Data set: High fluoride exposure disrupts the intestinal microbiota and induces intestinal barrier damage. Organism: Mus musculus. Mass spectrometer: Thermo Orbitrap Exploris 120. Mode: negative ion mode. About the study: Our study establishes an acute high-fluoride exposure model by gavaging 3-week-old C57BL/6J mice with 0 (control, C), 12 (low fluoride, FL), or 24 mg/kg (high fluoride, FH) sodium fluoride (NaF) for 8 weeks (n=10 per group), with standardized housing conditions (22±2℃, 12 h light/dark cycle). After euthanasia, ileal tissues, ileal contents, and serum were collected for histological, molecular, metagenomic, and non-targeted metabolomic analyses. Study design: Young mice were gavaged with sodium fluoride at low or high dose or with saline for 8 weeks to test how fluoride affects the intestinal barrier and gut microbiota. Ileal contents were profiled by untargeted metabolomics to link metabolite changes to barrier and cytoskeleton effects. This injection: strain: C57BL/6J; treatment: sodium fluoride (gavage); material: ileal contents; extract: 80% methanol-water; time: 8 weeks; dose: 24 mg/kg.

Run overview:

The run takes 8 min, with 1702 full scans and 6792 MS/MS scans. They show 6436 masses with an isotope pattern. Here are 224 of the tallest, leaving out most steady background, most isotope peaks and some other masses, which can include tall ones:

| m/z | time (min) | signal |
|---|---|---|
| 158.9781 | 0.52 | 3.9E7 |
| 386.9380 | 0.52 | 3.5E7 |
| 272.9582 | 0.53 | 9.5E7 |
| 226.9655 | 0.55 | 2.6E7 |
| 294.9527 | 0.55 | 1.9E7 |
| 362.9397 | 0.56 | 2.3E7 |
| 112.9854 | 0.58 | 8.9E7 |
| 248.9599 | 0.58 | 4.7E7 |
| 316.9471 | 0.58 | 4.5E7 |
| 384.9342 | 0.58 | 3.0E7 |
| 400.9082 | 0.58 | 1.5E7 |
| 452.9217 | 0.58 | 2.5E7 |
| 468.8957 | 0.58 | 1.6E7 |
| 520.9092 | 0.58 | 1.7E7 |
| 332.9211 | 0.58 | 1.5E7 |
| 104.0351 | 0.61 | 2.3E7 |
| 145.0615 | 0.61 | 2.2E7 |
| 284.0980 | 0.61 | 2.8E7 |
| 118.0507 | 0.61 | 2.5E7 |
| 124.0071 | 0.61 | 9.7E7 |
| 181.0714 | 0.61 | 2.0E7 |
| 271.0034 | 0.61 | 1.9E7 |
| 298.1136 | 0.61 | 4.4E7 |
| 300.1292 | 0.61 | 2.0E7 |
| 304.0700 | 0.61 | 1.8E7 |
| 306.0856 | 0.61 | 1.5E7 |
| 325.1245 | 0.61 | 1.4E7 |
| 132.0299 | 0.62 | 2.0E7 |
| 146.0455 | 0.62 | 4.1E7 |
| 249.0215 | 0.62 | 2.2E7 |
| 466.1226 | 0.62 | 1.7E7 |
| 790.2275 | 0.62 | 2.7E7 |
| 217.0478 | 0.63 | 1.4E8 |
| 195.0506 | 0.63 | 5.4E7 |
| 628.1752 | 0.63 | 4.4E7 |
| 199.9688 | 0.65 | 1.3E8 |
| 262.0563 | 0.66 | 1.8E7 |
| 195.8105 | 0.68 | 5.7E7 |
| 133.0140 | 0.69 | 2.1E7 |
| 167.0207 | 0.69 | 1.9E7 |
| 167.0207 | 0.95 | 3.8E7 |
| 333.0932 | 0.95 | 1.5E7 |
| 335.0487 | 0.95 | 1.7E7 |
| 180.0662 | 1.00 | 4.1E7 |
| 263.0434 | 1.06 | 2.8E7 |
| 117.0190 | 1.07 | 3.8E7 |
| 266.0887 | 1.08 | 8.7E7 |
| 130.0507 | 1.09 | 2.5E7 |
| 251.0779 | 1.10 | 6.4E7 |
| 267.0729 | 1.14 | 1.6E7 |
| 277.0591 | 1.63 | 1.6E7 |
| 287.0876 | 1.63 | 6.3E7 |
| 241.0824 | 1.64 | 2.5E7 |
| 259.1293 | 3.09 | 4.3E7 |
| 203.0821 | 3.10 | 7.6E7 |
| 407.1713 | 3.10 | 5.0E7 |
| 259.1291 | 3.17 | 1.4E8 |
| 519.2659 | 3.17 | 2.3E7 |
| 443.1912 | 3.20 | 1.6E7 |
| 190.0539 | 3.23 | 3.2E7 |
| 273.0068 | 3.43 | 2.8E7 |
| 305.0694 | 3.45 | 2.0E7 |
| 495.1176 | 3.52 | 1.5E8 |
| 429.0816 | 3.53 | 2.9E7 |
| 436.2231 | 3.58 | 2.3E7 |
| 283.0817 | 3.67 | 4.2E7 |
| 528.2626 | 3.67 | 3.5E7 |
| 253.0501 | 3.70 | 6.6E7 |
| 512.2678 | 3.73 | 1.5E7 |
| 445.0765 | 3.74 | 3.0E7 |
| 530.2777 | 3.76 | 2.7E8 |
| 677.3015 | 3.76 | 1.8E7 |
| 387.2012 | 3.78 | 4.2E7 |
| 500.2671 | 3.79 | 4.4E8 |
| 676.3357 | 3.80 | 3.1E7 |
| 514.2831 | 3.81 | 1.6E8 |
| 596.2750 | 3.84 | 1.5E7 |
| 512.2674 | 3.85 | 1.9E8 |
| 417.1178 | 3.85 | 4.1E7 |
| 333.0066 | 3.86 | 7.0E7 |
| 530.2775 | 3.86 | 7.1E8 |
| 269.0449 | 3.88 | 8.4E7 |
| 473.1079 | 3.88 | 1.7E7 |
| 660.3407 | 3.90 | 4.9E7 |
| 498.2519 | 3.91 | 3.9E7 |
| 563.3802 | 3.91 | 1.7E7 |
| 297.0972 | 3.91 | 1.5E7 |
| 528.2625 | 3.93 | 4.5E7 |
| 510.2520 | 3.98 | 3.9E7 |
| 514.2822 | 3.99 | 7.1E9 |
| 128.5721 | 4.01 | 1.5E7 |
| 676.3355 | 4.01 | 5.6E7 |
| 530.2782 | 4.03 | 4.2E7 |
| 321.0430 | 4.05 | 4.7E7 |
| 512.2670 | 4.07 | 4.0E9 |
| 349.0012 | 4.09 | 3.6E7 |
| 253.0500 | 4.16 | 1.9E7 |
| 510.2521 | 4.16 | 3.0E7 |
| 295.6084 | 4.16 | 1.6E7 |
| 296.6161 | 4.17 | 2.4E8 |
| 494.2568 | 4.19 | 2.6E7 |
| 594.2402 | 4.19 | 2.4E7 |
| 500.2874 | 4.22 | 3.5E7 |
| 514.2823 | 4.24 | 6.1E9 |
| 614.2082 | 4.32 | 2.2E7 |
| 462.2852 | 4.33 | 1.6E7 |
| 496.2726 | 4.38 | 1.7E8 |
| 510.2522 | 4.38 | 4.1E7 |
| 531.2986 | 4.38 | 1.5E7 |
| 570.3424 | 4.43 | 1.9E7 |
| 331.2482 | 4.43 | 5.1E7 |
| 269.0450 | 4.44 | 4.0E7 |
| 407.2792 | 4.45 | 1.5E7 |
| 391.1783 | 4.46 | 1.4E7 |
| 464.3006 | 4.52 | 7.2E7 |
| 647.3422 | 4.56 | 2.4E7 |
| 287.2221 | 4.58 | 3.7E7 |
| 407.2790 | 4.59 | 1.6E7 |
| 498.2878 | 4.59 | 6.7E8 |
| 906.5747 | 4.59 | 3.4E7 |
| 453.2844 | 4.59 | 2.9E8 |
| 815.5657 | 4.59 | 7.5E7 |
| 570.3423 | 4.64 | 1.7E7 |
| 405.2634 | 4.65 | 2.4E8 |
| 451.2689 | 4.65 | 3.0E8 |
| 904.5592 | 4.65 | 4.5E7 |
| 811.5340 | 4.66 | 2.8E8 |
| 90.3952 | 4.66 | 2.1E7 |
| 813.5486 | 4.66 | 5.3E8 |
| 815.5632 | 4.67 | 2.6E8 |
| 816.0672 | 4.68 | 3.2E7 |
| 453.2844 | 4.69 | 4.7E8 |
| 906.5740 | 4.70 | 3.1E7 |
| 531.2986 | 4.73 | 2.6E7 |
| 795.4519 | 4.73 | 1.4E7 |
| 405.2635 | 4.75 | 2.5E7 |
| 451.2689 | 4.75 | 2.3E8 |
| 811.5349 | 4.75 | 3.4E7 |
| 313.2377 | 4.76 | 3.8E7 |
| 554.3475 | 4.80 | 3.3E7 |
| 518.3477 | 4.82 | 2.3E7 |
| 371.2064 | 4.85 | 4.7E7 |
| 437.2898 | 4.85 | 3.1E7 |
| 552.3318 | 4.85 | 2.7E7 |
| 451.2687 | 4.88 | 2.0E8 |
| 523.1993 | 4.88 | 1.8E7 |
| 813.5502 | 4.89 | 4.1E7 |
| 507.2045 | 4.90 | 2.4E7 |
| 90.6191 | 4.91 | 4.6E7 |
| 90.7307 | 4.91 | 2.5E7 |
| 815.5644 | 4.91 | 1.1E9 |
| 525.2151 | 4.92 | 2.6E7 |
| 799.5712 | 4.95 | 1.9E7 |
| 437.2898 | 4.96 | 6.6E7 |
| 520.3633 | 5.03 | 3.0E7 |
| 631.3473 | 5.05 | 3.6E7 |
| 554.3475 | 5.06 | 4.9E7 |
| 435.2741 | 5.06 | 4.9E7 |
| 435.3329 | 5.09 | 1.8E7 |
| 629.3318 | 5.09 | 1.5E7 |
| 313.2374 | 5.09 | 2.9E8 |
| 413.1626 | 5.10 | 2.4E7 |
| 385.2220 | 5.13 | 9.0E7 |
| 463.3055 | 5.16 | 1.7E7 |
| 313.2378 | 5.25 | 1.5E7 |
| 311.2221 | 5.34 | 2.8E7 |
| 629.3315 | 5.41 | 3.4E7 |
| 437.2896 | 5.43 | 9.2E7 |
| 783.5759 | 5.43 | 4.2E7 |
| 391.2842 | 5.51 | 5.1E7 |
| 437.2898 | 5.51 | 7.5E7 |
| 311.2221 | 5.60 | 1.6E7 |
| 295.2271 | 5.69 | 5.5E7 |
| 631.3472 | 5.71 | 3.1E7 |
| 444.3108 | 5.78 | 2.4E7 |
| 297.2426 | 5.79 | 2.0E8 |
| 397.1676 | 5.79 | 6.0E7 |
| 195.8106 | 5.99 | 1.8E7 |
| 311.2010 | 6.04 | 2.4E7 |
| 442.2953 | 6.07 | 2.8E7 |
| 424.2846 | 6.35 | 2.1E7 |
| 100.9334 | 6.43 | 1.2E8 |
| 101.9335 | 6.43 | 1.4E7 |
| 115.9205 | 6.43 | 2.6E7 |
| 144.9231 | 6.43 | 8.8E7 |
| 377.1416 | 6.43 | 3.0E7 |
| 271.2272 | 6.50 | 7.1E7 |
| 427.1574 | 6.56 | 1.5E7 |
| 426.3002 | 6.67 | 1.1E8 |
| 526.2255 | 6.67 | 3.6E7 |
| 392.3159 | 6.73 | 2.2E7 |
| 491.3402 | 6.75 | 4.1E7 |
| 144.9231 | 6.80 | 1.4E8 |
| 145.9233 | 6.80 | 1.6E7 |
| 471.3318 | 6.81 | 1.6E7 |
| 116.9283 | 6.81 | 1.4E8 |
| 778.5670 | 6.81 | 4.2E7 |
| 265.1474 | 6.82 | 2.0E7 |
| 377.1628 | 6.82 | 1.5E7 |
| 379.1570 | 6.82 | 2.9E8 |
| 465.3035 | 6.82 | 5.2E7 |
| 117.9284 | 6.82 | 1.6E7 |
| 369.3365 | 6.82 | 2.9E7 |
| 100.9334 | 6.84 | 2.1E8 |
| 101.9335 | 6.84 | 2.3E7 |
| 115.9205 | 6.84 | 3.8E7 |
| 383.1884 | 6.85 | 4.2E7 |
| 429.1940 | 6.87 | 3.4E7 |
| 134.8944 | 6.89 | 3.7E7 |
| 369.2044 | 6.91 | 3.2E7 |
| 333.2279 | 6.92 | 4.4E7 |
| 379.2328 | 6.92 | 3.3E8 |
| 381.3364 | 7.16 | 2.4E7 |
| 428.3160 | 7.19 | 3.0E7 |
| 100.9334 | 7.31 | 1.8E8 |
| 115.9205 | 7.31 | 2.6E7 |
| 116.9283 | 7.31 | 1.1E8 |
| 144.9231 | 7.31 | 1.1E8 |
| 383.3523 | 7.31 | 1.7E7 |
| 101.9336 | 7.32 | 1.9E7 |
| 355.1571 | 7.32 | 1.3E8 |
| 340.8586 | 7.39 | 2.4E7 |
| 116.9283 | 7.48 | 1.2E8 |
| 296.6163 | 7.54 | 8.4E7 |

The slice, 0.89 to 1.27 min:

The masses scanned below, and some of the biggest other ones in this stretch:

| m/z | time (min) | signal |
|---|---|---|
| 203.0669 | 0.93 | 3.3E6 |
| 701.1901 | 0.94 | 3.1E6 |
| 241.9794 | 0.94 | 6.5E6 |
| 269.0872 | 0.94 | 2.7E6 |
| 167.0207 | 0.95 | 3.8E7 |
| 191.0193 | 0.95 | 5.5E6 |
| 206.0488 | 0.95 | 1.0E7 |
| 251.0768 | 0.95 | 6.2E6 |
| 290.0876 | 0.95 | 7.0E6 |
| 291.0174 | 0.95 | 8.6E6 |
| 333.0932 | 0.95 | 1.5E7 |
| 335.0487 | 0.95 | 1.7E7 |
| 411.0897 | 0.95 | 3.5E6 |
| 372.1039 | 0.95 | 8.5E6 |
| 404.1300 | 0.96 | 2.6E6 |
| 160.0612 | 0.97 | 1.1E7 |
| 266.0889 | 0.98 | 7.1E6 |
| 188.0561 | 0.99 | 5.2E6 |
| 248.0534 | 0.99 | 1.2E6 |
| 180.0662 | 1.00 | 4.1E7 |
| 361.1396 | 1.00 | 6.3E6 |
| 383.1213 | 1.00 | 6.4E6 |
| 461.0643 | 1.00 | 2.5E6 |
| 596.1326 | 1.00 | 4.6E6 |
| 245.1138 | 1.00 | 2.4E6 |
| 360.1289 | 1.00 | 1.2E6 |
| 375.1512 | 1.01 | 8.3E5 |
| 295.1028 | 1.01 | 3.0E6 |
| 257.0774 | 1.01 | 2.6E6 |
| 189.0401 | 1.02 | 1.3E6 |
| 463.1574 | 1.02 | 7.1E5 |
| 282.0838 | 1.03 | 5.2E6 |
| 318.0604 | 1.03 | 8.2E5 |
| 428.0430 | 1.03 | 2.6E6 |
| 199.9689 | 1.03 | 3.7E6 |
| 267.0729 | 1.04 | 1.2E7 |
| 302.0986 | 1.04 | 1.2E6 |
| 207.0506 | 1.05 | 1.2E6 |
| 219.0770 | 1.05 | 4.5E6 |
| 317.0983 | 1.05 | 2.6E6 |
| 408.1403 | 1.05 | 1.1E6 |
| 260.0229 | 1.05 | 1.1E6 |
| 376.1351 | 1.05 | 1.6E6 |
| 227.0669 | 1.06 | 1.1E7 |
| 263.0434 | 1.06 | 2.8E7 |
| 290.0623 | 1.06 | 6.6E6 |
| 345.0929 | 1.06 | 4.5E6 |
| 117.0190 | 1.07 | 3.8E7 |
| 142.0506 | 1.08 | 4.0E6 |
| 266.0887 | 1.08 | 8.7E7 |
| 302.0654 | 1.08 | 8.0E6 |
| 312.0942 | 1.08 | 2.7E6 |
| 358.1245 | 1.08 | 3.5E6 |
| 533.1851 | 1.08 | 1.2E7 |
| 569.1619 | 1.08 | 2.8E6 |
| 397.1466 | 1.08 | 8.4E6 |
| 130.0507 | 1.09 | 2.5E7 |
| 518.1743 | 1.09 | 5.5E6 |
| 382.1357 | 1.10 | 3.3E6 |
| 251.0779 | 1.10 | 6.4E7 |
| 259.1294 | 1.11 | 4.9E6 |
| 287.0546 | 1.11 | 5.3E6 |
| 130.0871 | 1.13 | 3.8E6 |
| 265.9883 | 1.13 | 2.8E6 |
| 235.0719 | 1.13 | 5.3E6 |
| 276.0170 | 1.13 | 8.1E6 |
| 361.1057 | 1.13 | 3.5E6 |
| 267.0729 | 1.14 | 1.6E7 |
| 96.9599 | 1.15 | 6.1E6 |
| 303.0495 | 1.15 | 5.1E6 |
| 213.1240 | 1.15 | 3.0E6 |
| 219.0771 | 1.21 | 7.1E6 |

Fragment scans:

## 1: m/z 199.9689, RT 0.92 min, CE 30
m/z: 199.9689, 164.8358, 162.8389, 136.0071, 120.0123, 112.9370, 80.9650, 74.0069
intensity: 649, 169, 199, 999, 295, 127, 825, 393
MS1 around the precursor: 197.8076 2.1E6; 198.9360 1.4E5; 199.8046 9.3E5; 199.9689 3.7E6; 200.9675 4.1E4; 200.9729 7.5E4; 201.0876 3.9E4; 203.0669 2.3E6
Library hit: Cysteine-S-sulfate; C3H7NO5S2; [M-H]-; NC(CSS(=O)(=O)O)C(=O)O. (Organic acids and derivatives > Carboxylic acids and derivatives).
Peaks:
  m/z 74.0069 C2H4NS-
  m/z 80.9650 HO3S-
  m/z 112.9370 HO3S2- (loss of C3H5NO2)
  m/z 120.0123 C3H6NO2S- (loss of SO3)
  m/z 136.0071 C3H6NO3S- (loss of O2S)
  m/z 199.9689 precursor

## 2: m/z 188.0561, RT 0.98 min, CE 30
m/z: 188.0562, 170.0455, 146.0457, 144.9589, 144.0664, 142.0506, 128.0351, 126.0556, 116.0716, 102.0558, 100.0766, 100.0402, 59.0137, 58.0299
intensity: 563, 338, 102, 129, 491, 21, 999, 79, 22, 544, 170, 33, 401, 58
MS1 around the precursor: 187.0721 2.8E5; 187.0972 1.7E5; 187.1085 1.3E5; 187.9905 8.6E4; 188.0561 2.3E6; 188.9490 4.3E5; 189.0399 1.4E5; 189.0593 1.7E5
Level 2: N-acetyl-dl-glutamic acid | C7H11NO5 | [M-H]- | CC(O)=NC(CCC(=O)O)C(=O)O. Belongs to Organic acids and derivatives / Carboxylic acids and derivatives.
Peaks:
  m/z 58.0299 C2H4NO-
  m/z 59.0137 C2H3O2- acetate or sugar cross-ring ion
  m/z 100.0402 C4H6NO2- (loss of C3H4O3)
  m/z 100.0766 C5H10NO- (loss of C2O4)
  m/z 102.0558 C4H8NO2- (loss of C3H2O3)
  m/z 126.0556 C6H8NO2- (loss of CH2O3)
  m/z 128.0351 C5H6NO3- (*CC(N=C(C)O)C(=O)O)
  m/z 144.0664 C6H10NO3- (loss of CO2)
  m/z 146.0457 C5H8NO4- (loss of C2H2O)
  m/z 170.0455 C7H8NO4- (loss of H2O)
  m/z 188.0562 precursor

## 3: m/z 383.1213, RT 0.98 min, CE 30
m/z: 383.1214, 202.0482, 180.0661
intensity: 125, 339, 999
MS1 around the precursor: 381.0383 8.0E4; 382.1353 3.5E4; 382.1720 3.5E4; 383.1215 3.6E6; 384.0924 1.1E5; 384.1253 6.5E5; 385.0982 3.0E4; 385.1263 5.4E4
Composition C18H20N2NaO6-; not identified further. This ion alone may not settle the call.
Peaks:
  m/z 180.0661 C9H10NO3-
  m/z 202.0482 C9H9NNaO3-
  m/z 383.1214 precursor

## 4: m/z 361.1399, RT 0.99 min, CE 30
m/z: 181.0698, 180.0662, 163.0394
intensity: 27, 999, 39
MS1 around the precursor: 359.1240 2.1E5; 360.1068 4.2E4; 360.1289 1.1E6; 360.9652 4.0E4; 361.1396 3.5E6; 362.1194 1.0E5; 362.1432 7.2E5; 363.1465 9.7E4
Composition C18H21N2O6-; not identified further. Likely class: Carboxylic acids and derivatives.
Peaks:
  m/z 180.0662 C9H10NO3-

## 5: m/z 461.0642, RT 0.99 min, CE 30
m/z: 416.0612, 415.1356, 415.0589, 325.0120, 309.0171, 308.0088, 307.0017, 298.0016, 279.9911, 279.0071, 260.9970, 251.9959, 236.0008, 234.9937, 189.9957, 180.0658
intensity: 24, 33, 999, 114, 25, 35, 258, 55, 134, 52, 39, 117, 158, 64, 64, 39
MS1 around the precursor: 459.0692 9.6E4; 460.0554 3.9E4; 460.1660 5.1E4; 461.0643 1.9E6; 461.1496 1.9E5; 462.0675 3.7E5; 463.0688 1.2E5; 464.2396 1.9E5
Precursor loses CH2O2 to 415.0589. Ranked ion formulas (unconfirmed): C12H21N4O11S2-, score 0.13.

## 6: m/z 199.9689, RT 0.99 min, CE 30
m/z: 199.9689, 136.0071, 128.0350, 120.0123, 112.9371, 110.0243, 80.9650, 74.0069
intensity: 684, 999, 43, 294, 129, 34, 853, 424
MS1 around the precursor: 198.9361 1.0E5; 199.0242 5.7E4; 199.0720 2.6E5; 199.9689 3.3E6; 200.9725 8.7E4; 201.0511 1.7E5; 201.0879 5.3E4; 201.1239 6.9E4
Putatively Cysteine-S-sulfate (C3H7NO5S2, [M-H]-): NC(CSS(=O)(=O)O)C(=O)O. Belongs to Organic acids and derivatives / Carboxylic acids and derivatives.
Peaks:
  m/z 74.0069 C2H4NS-
  m/z 80.9650 HO3S-
  m/z 112.9371 HO3S2- (loss of C3H5NO2)
  m/z 120.0123 C3H6NO2S- (loss of SO3)
  m/z 136.0071 C3H6NO3S- (loss of O2S)
  m/z 199.9689 precursor

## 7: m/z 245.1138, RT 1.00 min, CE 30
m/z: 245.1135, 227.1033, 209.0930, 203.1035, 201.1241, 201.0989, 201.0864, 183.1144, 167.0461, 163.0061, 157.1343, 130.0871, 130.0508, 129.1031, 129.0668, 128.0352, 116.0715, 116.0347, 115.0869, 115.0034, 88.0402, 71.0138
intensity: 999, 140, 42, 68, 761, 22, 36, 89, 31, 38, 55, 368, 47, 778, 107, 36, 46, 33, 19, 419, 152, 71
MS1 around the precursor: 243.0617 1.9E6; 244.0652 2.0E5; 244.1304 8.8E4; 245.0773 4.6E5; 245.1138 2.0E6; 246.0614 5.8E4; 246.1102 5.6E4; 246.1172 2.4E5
Composition C10H17N2O5-; not identified further. Likely class: Carboxylic acids and derivatives.
Peaks:
  m/z 71.0138 C3H3O2-
  m/z 88.0402 C3H6NO2-
  m/z 115.0034 C4H3O4-
  m/z 116.0347 C4H6NO3-
  m/z 116.0715 C5H10NO2-
  m/z 128.0352 C5H6NO3-
  m/z 129.0668 C5H9N2O2-
  m/z 129.1031 C6H13N2O-
  m/z 130.0508 C5H8NO3-
  m/z 130.0871 C6H12NO2-
  m/z 157.1343 C8H17N2O- (loss of C2O4)
  m/z 183.1144 C9H15N2O2- (loss of CH2O3)
  m/z 201.1241 C9H17N2O3- (loss of CO2)
  m/z 203.1035 C8H15N2O4- (loss of C2H2O)
  m/z 209.0930 C10H13N2O3- (loss of 2 H2O)
  m/z 227.1033 C10H15N2O4- (loss of H2O)
  m/z 245.1135 precursor

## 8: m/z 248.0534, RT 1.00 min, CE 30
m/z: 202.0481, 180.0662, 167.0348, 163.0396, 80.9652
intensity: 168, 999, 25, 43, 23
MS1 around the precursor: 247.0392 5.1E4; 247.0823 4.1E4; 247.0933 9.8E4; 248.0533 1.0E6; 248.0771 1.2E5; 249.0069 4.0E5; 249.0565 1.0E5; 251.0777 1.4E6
Composition C10H11NNaO5-; not identified further. Likely class: Carboxylic acids and derivatives. This ion alone may not settle the call.
Peaks:
  m/z 163.0396 C9H7O3- (loss of CH4NNaO2)
  m/z 180.0662 C9H10NO3- (loss of CHNaO2)
  m/z 202.0481 C9H9NNaO3- (loss of CH2O2)

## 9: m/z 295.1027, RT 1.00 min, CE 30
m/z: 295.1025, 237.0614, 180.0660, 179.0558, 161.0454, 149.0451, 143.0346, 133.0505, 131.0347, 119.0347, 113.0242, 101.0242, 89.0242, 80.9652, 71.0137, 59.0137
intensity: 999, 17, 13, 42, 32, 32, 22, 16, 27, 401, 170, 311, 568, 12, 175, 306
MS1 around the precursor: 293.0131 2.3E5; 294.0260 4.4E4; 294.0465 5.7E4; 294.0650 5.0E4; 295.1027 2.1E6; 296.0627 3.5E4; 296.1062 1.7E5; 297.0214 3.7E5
Composition C11H19O9-; not identified further.
Peaks:
  m/z 59.0137 C2H3O2-
  m/z 71.0137 C3H3O2-
  m/z 89.0242 C3H5O3-
  m/z 101.0242 C4H5O3-
  m/z 113.0242 C5H5O3-
  m/z 119.0347 C4H7O4-
  m/z 131.0347 C5H7O4-
  m/z 149.0451 C5H9O5-
  m/z 161.0454 C6H9O5-
  m/z 179.0558 C6H11O6-
  m/z 295.1025 precursor

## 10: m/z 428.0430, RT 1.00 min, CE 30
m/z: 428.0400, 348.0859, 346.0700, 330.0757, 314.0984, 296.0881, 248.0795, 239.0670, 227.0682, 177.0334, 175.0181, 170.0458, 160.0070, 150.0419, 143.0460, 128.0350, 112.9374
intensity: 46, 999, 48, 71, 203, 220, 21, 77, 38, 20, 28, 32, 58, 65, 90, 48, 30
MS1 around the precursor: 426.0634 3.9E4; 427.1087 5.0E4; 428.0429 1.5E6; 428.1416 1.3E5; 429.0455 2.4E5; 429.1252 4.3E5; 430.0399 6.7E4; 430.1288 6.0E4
Ion C12H18N3O10S2-, likely [M-H]- of C12H19N3O10S2; structure open. Likely class: Carboxylic acids and derivatives.
Peaks:
  m/z 128.0350 C5H6NO3-
  m/z 143.0460 C5H7N2O3-
  m/z 150.0419 C5H12NS2-
  m/z 160.0070 C5H6NO3S-
  m/z 314.0984 C12H16N3O7-
  m/z 330.0757 C12H16N3O6S- (loss of H2O4S)
  m/z 346.0700 C12H16N3O7S- (loss of H2O3S)
  m/z 348.0859 C12H18N3O7S- (loss of SO3)
  m/z 428.0400 precursor
Structure candidates for C12H19N3O10S2 [M-H]-, most likely first:
  CC(=O)NC(CCC(=O)NC(CSS(=O)(=O)O)C(=O)NCC(=O)O)C(=O)O (in silico): 22%
  not listed: 78%

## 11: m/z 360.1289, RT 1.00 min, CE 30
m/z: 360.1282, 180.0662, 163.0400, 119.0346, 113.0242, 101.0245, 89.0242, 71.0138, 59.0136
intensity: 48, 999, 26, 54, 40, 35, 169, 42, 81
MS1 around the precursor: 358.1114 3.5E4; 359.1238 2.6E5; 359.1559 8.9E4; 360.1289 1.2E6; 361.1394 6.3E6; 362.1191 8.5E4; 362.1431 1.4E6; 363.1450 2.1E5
Level 4: C15H22NO9-.
Peaks:
  m/z 59.0136 C2H3O2-
  m/z 71.0138 C3H3O2-
  m/z 89.0242 C3H5O3-
  m/z 119.0346 C4H7O4-
  m/z 180.0662 C9H10NO3-
  m/z 360.1282 precursor

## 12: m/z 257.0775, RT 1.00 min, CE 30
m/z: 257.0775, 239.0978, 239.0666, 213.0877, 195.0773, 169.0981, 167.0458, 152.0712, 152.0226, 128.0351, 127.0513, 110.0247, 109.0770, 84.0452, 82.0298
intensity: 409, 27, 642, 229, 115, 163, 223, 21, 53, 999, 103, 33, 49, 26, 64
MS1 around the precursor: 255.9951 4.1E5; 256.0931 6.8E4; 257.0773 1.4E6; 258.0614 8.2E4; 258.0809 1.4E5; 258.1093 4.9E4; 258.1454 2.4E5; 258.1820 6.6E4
Composition C10H13N2O6-; not identified further.
Peaks:
  m/z 82.0298 C4H4NO-
  m/z 109.0770 C6H9N2-
  m/z 127.0513 C5H7N2O2-
  m/z 128.0351 C5H6NO3-
  m/z 167.0458 C7H7N2O3- (loss of C3H6O3)
  m/z 169.0981 C8H13N2O2- (loss of C2O4)
  m/z 195.0773 C9H11N2O3- (loss of CH2O3)
  m/z 213.0877 C9H13N2O4- (loss of CO2)
  m/z 239.0666 C10H11N2O5- (loss of H2O)
  m/z 257.0775 precursor

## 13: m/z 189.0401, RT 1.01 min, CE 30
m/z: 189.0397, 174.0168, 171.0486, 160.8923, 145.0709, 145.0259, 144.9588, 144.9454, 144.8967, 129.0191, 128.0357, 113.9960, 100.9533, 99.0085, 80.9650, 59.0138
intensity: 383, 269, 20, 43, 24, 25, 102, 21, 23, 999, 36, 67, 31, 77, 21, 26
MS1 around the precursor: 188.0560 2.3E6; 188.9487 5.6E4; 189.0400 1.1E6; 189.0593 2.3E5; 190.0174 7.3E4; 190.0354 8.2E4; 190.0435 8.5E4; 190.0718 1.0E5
Composition C7H9O6-; not identified further.
Peaks:
  m/z 99.0085 C4H3O3- (loss of C3H6O3)
  m/z 129.0191 C5H5O4- (loss of C2H4O2)
  m/z 174.0168 C6H6O6-•
  m/z 189.0397 precursor

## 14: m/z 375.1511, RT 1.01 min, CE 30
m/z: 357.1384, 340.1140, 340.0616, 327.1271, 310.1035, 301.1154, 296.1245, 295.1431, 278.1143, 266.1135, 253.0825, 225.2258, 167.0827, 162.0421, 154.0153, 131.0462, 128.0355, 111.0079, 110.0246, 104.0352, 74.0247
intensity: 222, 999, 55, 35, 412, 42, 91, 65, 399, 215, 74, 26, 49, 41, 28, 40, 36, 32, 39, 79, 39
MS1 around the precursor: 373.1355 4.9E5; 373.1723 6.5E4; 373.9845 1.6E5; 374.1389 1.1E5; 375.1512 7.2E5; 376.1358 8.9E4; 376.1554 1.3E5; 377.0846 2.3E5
Ion C14H23N4O8-, likely [M-H]- of C14H24N4O8; structure open.
Peaks:
  m/z 104.0352 C3H6NO3-
  m/z 131.0462 C4H7N2O3-
  m/z 167.0827 C8H11N2O2-
  m/z 253.0825 C11H13N2O5-
  m/z 266.1135 C12H16N3O4-
  m/z 278.1143 C13H16N3O4-
  m/z 296.1245 C13H18N3O5- (loss of CH5NO3)
  m/z 301.1154 C11H17N4O6- (loss of C3H6O2)
  m/z 310.1035 C13H16N3O6-
  m/z 340.1140 C14H18N3O7- (loss of H2O + NH3)
Structure candidates for C14H24N4O8 [M-H]-, most likely first:
  CC(C)C(NC(=O)CNC(=O)C(N)CC(=O)O)C(=O)NC(CO)C(=O)O (in silico): 5%
  CC(C)C(NC(=O)C(N)CC(=O)O)C(=O)NCC(=O)NC(CO)C(=O)O (in silico): 5%
  not listed: 90%

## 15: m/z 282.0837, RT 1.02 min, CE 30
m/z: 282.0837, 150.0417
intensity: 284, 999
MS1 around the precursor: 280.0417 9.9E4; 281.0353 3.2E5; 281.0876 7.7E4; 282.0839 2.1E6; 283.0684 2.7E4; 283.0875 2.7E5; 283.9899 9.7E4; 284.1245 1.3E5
Tentatively Guanosine, Nc1nc2c(ncn2C2OC(CO)C(O)C2O)c(=O)[nH]1 (C10H13N5O5, [M-H]-). Likely class: Purine nucleosides.
Peaks:
  m/z 150.0417 C5H4N5O-
  m/z 282.0837 precursor
Structure candidates for C10H13N5O5 [M-H]-, most likely first:
  Guanosine, Nc1nc2c(ncn2C2OC(CO)C(O)C2O)c(=O)[nH]1: 65%
  Crotonoside, Nc1nc(O)nc2c1ncn2C1OC(CO)C(O)C1O: 6%
  not listed: 29%

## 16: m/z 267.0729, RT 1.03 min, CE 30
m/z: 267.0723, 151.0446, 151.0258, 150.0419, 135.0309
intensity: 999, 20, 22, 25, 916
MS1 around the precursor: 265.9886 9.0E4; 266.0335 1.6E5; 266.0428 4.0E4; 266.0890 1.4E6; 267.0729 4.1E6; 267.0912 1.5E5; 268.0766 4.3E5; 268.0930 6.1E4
[M-H]- of C10H12N4O5, probably Inosine, O=c1nc[nH]c2c1ncn2C1OC(CO)C(O)C1O.
Peaks:
  m/z 135.0309 C5H3N4O- (*n1cnc2c(=O)nc[nH]c21)
  m/z 267.0723 precursor
Structure candidates for C10H12N4O5 [M-H]-, most likely first:
  Inosine, O=c1nc[nH]c2c1ncn2C1OC(CO)C(O)C1O: 80%
  Allopurinol riboside, OCC1OC(n2ncc3c(O)ncnc32)C(O)C1O: 5%
  not listed: 15%

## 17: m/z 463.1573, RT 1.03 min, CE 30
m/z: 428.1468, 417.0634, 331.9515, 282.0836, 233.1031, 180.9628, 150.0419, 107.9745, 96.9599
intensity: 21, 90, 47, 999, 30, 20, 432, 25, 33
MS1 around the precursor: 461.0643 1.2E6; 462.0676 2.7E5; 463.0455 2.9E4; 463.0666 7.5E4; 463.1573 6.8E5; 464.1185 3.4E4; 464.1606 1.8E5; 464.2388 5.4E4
Unassigned.

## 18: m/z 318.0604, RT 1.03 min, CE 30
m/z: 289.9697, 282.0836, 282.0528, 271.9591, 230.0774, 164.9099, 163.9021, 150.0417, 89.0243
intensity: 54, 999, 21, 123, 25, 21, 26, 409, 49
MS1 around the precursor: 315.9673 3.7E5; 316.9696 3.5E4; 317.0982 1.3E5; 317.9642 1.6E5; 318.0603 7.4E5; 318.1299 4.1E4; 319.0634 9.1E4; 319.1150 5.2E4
Elutes with scan 15, and the two masses fit one molecule, C10H13N5O5, as [M-H]- there and [M+Cl]- here. Tentatively Guanosine, Nc1nc2c(ncn2C2OC(CO)C(O)C2O)c(=O)[nH]1 (C10H13N5O5, [M+Cl]-). Likely class: Purine nucleosides. This ion alone may not settle the call.
Peaks:
  m/z 89.0243 C3H5O3-
  m/z 150.0417 C5H4N5O-
  m/z 282.0836 C10H12N5O5- (loss of HCl)

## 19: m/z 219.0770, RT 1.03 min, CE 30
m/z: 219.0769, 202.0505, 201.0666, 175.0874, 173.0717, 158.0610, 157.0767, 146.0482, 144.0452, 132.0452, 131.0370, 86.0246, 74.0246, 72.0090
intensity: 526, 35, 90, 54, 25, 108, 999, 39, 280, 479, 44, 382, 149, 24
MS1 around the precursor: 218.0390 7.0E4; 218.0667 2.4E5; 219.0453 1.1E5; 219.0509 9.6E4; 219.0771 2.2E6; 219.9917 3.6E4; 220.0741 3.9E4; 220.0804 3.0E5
Composition C11H11N2O3-; not identified further. Likely class: Indoles and derivatives.
Peaks:
  m/z 74.0246 C2H4NO2-
  m/z 86.0246 C3H4NO2-
  m/z 132.0452 C8H6NO- (loss of C3H5NO2)
  m/z 144.0452 C9H6NO- (loss of C2H5NO2)
  m/z 157.0767 C10H9N2- (loss of CH2O3)
  m/z 158.0610 C10H8NO- (loss of CH3NO2)
  m/z 175.0874 C10H11N2O- (loss of CO2)
  m/z 201.0666 C11H9N2O2- (loss of H2O)
  m/z 219.0769 precursor

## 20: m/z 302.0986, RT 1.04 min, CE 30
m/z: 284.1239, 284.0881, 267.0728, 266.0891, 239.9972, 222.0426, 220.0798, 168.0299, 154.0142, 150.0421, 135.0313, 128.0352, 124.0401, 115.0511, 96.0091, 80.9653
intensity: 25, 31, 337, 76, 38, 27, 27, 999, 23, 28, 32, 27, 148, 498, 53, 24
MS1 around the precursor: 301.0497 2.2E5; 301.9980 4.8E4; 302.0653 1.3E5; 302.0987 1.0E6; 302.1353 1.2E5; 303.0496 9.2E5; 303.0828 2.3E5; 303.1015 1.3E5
Ion C11H16N3O7-, likely [M-H]- of C11H17N3O7; structure open.
Peaks:
  m/z 96.0091 C4H2NO2-
  m/z 115.0511 C4H7N2O2-
  m/z 124.0401 C6H6NO2-
  m/z 168.0299 C7H6NO4-
Structure candidates for C11H17N3O7 [M-H]-, most likely first:
  CC(=O)NCC(=O)NC(CC(=O)O)C(=O)NC(C)C(=O)O (in silico): 18%
  not listed: 82%

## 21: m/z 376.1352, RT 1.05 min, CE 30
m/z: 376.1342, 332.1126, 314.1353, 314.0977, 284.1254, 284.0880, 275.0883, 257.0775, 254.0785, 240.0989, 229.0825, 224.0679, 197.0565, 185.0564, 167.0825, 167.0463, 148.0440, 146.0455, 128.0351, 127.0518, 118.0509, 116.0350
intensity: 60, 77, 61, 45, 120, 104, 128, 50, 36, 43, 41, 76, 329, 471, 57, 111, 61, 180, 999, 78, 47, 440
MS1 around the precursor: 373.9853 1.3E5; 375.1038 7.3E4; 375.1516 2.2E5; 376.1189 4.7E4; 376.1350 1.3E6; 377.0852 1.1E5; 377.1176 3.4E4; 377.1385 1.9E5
Ion C14H22N3O9-, likely [M-H]- of C14H23N3O9; structure open.
Peaks:
  m/z 116.0350 C4H6NO3-
  m/z 118.0509 C4H8NO3-
  m/z 127.0518 C5H7N2O2-
  m/z 128.0351 C5H6NO3-
  m/z 146.0455 C5H8NO4-
  m/z 167.0463 C7H7N2O3-
  m/z 167.0825 C8H11N2O2-
  m/z 185.0564 C7H9N2O4-
  m/z 197.0565 C8H9N2O4-
  m/z 224.0679 C9H10N3O4-
  m/z 229.0825 C9H13N2O5-
  m/z 240.0989 C10H14N3O4-
  m/z 257.0775 C10H13N2O6-
  m/z 275.0883 C10H15N2O7-
  m/z 284.0880 C11H14N3O6- (loss of C3H8O3)
  m/z 284.1254 C12H18N3O5- (loss of C2H4O4)
  m/z 314.1353 C13H20N3O6- (loss of CH2O3)
  m/z 376.1342 precursor

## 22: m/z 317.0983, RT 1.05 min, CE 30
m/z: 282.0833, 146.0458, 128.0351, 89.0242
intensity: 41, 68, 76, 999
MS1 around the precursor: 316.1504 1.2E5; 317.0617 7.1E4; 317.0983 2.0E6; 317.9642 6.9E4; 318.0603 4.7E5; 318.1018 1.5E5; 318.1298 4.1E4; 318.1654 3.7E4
Best ion formula, uncertain: C12H17N2O8-.
Peaks:
  m/z 89.0242 C3H5O3-
  m/z 128.0351 C5H6NO3-
  m/z 146.0458 C5H8NO4-

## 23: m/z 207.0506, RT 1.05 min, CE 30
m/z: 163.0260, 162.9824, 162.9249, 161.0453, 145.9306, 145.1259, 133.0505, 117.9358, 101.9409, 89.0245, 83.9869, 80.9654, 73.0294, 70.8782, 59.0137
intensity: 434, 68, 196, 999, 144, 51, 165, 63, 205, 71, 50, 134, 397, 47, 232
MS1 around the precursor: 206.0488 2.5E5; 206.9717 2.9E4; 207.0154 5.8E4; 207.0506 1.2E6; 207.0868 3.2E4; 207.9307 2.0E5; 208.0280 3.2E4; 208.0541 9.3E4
Composition C7H11O7-; not identified further.
Peaks:
  m/z 59.0137 C2H3O2-
  m/z 73.0294 C3H5O2-
  m/z 89.0245 C3H5O3-
  m/z 133.0505 C5H9O4- (loss of C2H2O3)
  m/z 161.0453 C6H9O5- (loss of CH2O2)

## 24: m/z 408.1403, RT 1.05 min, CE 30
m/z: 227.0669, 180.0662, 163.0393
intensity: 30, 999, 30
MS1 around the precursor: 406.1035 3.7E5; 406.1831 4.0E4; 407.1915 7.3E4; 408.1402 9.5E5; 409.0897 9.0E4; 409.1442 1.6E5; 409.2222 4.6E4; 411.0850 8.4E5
Best ion formula, uncertain: C18H22N3O8-.
Peaks:
  m/z 180.0662 C9H10NO3-

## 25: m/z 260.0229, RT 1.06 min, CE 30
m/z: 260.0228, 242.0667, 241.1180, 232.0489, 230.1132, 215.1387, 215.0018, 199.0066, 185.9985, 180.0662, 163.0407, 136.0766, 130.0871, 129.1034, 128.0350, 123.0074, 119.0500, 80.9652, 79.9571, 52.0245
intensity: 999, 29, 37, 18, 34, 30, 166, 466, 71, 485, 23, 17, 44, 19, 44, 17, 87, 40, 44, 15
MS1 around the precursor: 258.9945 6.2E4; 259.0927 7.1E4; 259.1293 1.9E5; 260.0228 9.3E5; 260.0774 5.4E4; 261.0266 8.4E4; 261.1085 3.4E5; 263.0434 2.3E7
[M-H]- of C9H11NO6S, probably tyrosine O-sulfate, NC(Cc1ccc(OS(=O)(=O)O)cc1)C(=O)O.
Peaks:
  m/z 80.9652 HO3S-
  m/z 119.0500 C8H7O-
  m/z 128.0350 C5H6NO3-
  m/z 163.0407 C9H7O3- (loss of H3NO3S)
  m/z 180.0662 C9H10NO3- (*Oc1ccc(CC(N)C(=O)O)cc1)
  m/z 185.9985 C7H6O4S-•
  m/z 199.0066 C8H7O4S- (loss of CH3NO2)
  m/z 215.0018 C8H7O5S- (loss of CH3NO)
  m/z 260.0228 precursor
Structure candidates for C9H11NO6S [M-H]-, most likely first:
  tyrosine O-sulfate, NC(Cc1ccc(OS(=O)(=O)O)cc1)C(=O)O: 76%
  not listed: 24%

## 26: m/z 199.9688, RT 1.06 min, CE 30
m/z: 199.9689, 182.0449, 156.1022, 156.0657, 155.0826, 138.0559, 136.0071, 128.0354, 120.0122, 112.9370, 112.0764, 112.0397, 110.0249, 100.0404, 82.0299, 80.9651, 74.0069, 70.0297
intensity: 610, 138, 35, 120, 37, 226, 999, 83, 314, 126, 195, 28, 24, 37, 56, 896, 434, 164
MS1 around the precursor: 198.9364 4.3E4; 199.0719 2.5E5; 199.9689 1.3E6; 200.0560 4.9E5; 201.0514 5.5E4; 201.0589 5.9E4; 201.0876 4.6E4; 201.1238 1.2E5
[M-H]- of C3H7NO5S2. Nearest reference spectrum Cysteine-S-sulfate, C(N)(CSS(=O)(=O)O)C(=O)O; the fit is partial, so an isomer is as likely. Compound class: Organic acids and derivatives > Carboxylic acids and derivatives.
Peaks:
  m/z 74.0069 C2H4NS-
  m/z 80.9651 HO3S-
  m/z 112.9370 HO3S2- (loss of C3H5NO2)
  m/z 120.0122 C3H6NO2S- (loss of SO3)
  m/z 136.0071 C3H6NO3S- (loss of O2S)
  m/z 199.9689 precursor

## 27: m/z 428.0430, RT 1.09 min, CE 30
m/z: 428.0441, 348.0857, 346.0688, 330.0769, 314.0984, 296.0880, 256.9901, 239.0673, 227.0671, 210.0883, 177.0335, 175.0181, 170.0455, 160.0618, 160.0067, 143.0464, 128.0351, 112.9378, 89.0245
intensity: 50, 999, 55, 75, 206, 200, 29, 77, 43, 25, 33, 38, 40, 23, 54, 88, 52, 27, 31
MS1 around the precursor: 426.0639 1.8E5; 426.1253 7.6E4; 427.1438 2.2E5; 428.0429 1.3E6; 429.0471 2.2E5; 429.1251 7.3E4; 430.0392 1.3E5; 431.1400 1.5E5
Ion C12H18N3O10S2-, likely [M-H]- of C12H19N3O10S2; structure open. Likely class: Carboxylic acids and derivatives.
Peaks:
  m/z 128.0351 C5H6NO3-
  m/z 143.0464 C5H7N2O3-
  m/z 160.0067 C5H6NO3S-
  m/z 314.0984 C12H16N3O7-
  m/z 348.0857 C12H18N3O7S- (loss of SO3)
  m/z 428.0441 precursor
Structure candidates for C12H19N3O10S2 [M-H]-, most likely first:
  CC(=O)NC(CCC(=O)NC(CSS(=O)(=O)O)C(=O)NCC(=O)O)C(=O)O (in silico): 22%
  not listed: 78%

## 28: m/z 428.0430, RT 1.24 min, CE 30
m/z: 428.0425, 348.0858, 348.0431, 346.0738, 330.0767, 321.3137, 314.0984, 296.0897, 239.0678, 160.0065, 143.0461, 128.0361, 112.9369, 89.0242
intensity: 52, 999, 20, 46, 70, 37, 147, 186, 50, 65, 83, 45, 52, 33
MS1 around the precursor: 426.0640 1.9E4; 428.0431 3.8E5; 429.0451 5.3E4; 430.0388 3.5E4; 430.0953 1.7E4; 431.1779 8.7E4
Ion C12H18N3O10S2-, likely [M-H]- of C12H19N3O10S2; structure open. Likely class: Carboxylic acids and derivatives.
Peaks:
  m/z 112.9369 HO3S2-
  m/z 143.0461 C5H7N2O3-
  m/z 160.0065 C5H6NO3S-
  m/z 314.0984 C12H16N3O7-
  m/z 330.0767 C12H16N3O6S- (loss of H2O4S)
  m/z 348.0858 C12H18N3O7S- (loss of SO3)
  m/z 428.0425 precursor
Structure candidates for C12H19N3O10S2 [M-H]-, most likely first:
  CC(=O)NC(CCC(=O)NC(CSS(=O)(=O)O)C(=O)NCC(=O)O)C(=O)O (in silico): 22%
  not listed: 78%

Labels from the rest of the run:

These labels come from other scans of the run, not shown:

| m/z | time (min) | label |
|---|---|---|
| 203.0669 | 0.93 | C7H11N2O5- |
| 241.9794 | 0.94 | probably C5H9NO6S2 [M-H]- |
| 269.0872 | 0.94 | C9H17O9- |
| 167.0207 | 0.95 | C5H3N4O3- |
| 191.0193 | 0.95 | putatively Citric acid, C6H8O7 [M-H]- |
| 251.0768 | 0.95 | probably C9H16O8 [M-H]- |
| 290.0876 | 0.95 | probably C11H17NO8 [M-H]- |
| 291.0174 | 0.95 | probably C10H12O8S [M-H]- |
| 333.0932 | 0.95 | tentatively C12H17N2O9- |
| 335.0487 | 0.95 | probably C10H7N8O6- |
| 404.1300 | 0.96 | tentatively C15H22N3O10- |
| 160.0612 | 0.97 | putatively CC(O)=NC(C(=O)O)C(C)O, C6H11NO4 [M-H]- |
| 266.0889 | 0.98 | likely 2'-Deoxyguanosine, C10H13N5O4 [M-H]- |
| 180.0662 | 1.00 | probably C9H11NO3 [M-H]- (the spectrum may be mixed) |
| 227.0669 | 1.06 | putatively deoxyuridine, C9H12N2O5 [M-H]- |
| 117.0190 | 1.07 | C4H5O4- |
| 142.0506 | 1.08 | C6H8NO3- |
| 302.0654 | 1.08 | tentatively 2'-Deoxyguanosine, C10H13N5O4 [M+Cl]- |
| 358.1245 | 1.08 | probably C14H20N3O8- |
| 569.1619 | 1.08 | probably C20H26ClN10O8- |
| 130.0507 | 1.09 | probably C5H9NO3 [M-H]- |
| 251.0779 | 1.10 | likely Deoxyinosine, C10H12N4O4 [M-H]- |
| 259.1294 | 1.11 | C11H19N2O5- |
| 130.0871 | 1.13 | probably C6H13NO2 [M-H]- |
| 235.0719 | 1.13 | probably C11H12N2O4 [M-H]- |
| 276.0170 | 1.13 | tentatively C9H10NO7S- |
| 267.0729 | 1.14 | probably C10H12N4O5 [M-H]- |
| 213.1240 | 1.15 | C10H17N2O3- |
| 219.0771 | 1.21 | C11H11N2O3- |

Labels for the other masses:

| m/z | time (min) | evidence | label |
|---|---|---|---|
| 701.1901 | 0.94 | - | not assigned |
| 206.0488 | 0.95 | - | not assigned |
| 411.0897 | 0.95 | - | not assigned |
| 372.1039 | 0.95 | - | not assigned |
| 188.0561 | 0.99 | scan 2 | putatively N-acetyl-dl-glutamic acid, C7H11NO5 [M-H]- |
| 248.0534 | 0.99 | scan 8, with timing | probably [M-H+HCOONa]- of the molecule that gives 180.0662 (C9H11NO3) |
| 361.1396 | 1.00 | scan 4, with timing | probably [2M-H]- of the molecule that gives 180.0662 (C9H11NO3) |
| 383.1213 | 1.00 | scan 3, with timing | probably [2M+Na-2H]- of the molecule that gives 180.0662 (C9H11NO3) |
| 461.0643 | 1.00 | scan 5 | not assigned |
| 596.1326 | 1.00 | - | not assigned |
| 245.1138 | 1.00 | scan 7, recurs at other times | C10H17N2O5- (perhaps background, or a peak's tail) |
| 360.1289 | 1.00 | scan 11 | C15H22NO9- |
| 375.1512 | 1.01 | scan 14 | probably C14H24N4O8 [M-H]- |
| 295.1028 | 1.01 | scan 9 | C11H19O9- |
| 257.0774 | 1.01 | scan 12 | C10H13N2O6- |
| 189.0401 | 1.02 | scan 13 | C7H9O6- |
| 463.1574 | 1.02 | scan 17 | not assigned |
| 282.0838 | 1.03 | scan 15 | tentatively Guanosine, C10H13N5O5 [M-H]- |
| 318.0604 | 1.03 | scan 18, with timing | probably [M+Cl]- of the molecule that gives 282.0838 (tentatively Guanosine) |
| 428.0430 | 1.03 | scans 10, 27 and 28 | probably C12H19N3O10S2 [M-H]- |
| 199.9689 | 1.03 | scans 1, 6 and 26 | putatively Cysteine-S-sulfate, C3H7NO5S2 [M-H]- |
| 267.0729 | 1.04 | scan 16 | likely Inosine, C10H12N4O5 [M-H]- |
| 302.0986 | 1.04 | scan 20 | probably C11H17N3O7 [M-H]- |
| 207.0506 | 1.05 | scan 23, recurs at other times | C7H11O7- (perhaps background, or a peak's tail) |
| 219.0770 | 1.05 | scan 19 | C11H11N2O3- |
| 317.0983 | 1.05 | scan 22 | tentatively C12H17N2O8- |
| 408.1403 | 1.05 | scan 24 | tentatively C18H22N3O8- |
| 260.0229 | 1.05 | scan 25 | likely tyrosine O-sulfate, C9H11NO6S [M-H]- |
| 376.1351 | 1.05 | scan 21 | probably C14H23N3O9 [M-H]- |
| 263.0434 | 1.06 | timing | probably [M+Cl]- of the molecule that gives 227.0669 (putatively deoxyuridine) |
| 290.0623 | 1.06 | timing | probably [M+NO3]- of the molecule that gives 227.0669 (putatively deoxyuridine) |
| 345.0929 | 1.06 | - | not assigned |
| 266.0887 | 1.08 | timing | probably [M-H]- of the molecule that gives 302.0654 (tentatively 2'-Deoxyguanosine) |
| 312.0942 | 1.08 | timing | probably [M+HCOO]- of the molecule that gives 302.0654 (tentatively 2'-Deoxyguanosine) |
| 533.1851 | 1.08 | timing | probably [2M-H]- of the molecule that gives 302.0654 (tentatively 2'-Deoxyguanosine) |
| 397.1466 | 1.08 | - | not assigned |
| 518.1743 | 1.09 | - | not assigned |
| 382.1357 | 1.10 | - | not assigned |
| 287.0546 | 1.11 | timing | probably [M+Cl]- of the molecule that gives 251.0779 (likely Deoxyinosine) |
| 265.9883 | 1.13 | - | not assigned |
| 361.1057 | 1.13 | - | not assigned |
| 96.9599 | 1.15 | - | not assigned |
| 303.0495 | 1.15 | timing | probably [M+Cl]- of the molecule that gives 267.0729 (C10H12N4O5) |

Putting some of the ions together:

- At 1.00 min, 4 masses probably come from one molecule, C9H11NO3: 180.0662 [M-H]-, 248.0534 [M-H+HCOONa]-, 361.1396 [2M-H]- and 383.1213 [2M+Na-2H]-.
- At 1.03 min, 2 masses probably come from one molecule, tentatively Guanosine (C10H13N5O5): 282.0838 [M-H]- and 318.0604 [M+Cl]-.
- At 1.06 min, 3 masses probably come from one molecule, putatively deoxyuridine (C9H12N2O5): 227.0669 [M-H]-, 263.0434 [M+Cl]- and 290.0623 [M+NO3]-.
- At 1.08 min, 4 masses probably come from one molecule, tentatively 2'-Deoxyguanosine (C10H13N5O4): 302.0654 [M+Cl]-, 266.0887 [M-H]-, 312.0942 [M+HCOO]- and 533.1851 [2M-H]-.
- At 1.10 min, 2 masses probably come from one molecule, likely Deoxyinosine (C10H12N4O4): 251.0779 [M-H]- and 287.0546 [M+Cl]-.
- At 1.14 min, 2 masses probably come from one molecule, C10H12N4O5: 267.0729 [M-H]- and 303.0495 [M+Cl]-.